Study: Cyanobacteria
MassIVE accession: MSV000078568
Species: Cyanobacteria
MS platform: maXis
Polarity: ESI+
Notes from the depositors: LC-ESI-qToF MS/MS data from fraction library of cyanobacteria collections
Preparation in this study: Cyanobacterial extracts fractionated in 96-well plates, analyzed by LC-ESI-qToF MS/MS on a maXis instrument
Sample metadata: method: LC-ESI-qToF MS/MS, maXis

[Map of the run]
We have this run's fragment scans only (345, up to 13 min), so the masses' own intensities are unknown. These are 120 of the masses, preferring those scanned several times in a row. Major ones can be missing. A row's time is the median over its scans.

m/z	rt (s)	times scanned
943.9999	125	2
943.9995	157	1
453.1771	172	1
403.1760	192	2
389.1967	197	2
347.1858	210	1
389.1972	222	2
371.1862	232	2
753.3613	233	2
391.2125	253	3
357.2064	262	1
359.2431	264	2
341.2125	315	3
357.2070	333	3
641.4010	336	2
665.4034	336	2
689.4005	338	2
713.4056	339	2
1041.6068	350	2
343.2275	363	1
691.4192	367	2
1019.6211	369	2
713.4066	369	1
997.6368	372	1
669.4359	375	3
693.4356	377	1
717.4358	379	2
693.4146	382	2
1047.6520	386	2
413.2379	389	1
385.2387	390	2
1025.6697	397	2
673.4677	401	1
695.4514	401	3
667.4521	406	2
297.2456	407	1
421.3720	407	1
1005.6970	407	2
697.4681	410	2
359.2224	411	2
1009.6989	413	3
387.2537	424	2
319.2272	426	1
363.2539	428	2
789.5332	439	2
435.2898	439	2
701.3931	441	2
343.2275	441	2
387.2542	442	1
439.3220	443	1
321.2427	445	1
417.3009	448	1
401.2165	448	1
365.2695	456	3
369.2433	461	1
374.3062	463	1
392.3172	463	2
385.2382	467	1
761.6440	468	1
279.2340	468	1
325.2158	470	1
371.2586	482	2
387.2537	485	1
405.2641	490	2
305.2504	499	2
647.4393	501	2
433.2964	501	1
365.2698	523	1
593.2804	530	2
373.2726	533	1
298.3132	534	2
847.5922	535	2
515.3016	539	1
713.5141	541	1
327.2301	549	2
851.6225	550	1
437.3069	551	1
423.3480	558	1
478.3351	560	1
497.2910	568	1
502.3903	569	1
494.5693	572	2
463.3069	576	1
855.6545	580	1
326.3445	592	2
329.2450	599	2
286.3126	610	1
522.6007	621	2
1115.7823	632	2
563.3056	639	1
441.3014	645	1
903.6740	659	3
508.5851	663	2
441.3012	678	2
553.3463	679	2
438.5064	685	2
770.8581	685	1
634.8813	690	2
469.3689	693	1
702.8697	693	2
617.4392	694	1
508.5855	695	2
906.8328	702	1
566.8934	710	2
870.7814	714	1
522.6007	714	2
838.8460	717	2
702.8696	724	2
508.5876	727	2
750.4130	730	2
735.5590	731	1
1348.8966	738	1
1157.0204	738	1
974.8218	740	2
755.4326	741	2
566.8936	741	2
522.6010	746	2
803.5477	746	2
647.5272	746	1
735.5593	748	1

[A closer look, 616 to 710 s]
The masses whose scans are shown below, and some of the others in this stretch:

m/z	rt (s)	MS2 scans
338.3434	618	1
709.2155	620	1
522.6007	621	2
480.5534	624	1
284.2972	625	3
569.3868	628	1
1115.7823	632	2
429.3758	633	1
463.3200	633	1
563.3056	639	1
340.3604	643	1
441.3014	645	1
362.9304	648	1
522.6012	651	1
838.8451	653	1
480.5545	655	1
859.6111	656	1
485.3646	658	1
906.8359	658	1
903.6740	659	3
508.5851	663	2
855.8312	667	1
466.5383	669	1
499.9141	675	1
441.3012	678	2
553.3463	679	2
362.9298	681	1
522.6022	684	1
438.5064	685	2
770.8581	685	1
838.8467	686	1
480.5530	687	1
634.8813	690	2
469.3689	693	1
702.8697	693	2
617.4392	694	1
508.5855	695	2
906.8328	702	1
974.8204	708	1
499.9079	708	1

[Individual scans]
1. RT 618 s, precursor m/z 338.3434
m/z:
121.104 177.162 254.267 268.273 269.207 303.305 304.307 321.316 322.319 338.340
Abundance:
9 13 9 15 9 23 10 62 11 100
A weak lead: FA 22:1 amide, C22H43NO, [M+H]+. Estimated probability 0.56.
Peaks:
177.162 = C13H21+
303.305 = C22H39+
321.316 = C22H41O+
338.340 = C22H44NO+ (precursor)

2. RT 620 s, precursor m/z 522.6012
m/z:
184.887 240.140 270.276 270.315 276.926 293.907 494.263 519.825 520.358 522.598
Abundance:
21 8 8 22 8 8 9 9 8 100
Best ion formula, uncertain: C36H76N+. A better scan would help confirm this.

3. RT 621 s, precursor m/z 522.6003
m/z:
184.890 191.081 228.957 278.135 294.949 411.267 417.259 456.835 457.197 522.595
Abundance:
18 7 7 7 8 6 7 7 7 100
Best ion formula, uncertain: C36H76N+. A better scan would help confirm this.

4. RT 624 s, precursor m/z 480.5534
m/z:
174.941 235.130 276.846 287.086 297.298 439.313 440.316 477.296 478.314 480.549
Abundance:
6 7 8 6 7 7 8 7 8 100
Best ion formula, uncertain: C33H70N+. A better scan would help confirm this.

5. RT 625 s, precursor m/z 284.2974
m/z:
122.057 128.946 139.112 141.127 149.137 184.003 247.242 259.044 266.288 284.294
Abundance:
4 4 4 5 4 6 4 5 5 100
Composition C18H38NO+; not identified further. A better scan would help confirm this.

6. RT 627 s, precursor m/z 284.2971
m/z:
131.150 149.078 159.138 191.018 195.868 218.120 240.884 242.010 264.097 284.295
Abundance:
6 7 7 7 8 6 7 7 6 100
Best ion formula, uncertain: C18H38NO+. A better scan would help confirm this.

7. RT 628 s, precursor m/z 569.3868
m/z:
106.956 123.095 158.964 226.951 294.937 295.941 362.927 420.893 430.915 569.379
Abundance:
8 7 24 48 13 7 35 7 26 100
Best ion formula, uncertain: C33H54NaO6+. Another ion of the same compound would help confirm this. Much of the strong signal is not assigned to this ion.

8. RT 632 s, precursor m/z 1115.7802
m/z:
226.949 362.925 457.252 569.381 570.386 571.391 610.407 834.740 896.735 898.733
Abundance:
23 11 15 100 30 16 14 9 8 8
Best ion formula, uncertain: C66H108NaO12+. Another ion of the same compound would help confirm this. Much of the strong signal is not assigned to this ion.

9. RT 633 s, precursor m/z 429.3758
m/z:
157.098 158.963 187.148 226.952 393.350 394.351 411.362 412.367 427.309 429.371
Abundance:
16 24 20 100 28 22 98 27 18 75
Best ion formula, uncertain: C29H49O2+.

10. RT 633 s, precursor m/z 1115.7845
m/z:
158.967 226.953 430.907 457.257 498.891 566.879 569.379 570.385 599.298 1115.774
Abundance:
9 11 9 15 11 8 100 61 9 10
Best ion formula, uncertain: C66H108NaO12+. Another ion of the same compound would help confirm this. Much of the strong signal is not assigned to this ion.

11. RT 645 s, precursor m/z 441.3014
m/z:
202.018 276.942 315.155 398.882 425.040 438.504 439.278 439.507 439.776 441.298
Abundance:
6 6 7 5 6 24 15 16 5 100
Best ion formula, uncertain: C26H42NaO4+. A better scan would help confirm this.

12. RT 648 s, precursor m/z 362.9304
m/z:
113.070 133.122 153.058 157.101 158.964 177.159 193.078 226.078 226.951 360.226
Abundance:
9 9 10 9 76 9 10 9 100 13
Likely inorganic or metal-containing ion. A better scan would help confirm this. Estimated probability 0.71.

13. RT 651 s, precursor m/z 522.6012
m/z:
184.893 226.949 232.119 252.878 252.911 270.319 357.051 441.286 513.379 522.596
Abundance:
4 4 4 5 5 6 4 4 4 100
Best ion formula, uncertain: C36H76N+. A better scan would help confirm this.

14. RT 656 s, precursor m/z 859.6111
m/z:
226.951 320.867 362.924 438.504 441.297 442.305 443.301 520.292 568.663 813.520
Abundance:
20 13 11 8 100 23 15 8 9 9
Composition C52H84NaO8+; not identified further. A better scan would help confirm this. Estimated probability 0.97.

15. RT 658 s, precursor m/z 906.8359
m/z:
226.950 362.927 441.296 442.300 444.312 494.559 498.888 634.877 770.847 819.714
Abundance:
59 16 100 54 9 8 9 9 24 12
Probably not a sample metabolite as such: salt cluster ion, C13H13O26Na14+. A better scan would help confirm this. Estimated probability 0.79.

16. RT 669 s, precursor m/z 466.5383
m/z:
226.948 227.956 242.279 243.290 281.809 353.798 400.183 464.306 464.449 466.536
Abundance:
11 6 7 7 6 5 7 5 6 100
Best ion formula, uncertain: C32H68N+. A better scan would help confirm this.

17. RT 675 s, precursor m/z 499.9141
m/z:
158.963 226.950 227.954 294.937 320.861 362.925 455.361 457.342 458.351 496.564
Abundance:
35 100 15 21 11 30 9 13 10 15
Likely inorganic or metal-containing ion. A better scan would help confirm this. Estimated probability 0.52.

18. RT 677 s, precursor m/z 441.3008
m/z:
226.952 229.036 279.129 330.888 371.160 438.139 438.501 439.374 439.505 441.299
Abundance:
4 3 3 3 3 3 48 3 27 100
Best ion formula, uncertain: C26H42NaO4+.

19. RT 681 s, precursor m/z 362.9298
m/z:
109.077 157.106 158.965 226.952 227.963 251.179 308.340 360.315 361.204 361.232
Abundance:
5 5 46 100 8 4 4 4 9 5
Likely salt cluster ion. Estimated probability 0.80.

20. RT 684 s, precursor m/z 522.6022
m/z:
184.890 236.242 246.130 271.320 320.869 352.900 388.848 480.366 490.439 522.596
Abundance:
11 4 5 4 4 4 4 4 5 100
Best ion formula, uncertain: C36H76N+. A better scan would help confirm this.

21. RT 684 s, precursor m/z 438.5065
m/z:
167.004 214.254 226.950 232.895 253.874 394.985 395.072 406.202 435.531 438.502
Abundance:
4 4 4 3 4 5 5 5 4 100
Best ion formula, uncertain: C30H64N+. A better scan would help confirm this.

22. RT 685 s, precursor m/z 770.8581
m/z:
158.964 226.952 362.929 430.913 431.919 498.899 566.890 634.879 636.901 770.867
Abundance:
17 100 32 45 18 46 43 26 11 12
Probably not a sample metabolite as such: salt cluster ion, C11H7O18F6Na10+. Estimated probability 0.90.

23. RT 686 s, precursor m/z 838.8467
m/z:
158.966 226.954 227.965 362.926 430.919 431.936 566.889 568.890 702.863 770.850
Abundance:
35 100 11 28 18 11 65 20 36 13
Probably not a sample metabolite as such: salt cluster ion, C12H8O20F6Na11+. A better scan would help confirm this. Estimated probability 0.86.

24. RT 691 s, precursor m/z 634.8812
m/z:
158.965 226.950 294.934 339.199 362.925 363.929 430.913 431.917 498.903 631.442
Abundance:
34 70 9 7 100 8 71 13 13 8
Likely salt cluster ion. Estimated probability 0.80.

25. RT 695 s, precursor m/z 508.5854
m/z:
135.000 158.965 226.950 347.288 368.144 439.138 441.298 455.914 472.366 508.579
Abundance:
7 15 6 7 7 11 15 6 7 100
Best ion formula, uncertain: C35H74N+. A better scan would help confirm this.

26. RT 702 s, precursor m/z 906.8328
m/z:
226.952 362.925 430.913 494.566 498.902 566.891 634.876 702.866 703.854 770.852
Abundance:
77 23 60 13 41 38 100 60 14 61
Probably not a sample metabolite as such: salt cluster ion, C13H13O26Na14+. Estimated probability 0.64.

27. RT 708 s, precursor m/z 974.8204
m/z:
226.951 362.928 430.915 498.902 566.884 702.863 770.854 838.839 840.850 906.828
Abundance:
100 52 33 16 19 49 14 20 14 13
Best ion formula, uncertain: C63H108NO6+. Much of the strong signal is not assigned to this ion.

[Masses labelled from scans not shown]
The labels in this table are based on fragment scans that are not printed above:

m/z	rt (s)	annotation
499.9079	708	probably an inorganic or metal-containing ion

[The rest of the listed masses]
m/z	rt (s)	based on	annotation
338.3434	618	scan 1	tentatively FA 22:1 amide, C22H43NO [M+H]+, usually a lab contaminant
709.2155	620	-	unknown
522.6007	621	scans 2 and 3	tentatively C36H76N+
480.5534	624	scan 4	tentatively C33H70N+
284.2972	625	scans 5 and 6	probably C18H38NO+
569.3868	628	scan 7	tentatively C33H54NaO6+ (the spectrum may be mixed)
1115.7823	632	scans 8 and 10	tentatively C66H108NaO12+ (the spectrum may be mixed)
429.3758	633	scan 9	tentatively C29H49O2+
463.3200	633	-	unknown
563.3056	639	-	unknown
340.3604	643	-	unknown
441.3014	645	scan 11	tentatively C26H42NaO4+
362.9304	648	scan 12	probably an inorganic or metal-containing ion
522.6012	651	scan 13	tentatively C36H76N+
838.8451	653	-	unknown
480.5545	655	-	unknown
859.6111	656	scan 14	probably C52H84NaO8+
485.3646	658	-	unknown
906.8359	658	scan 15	probably a salt cluster ion
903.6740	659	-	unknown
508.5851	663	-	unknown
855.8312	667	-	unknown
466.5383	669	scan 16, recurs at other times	tentatively C32H68N+ (perhaps background, or a peak's tail)
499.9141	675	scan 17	probably an inorganic or metal-containing ion
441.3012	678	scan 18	tentatively C26H42NaO4+
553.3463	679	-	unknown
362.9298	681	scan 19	probably a salt cluster ion
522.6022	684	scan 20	tentatively C36H76N+
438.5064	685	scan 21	tentatively C30H64N+
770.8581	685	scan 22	probably a salt cluster ion
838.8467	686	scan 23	probably a salt cluster ion
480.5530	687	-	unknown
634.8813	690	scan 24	probably a salt cluster ion
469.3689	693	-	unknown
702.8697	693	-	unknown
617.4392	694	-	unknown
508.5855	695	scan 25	tentatively C35H74N+
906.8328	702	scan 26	probably a salt cluster ion
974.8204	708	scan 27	tentatively C63H108NO6+ (the spectrum may be mixed)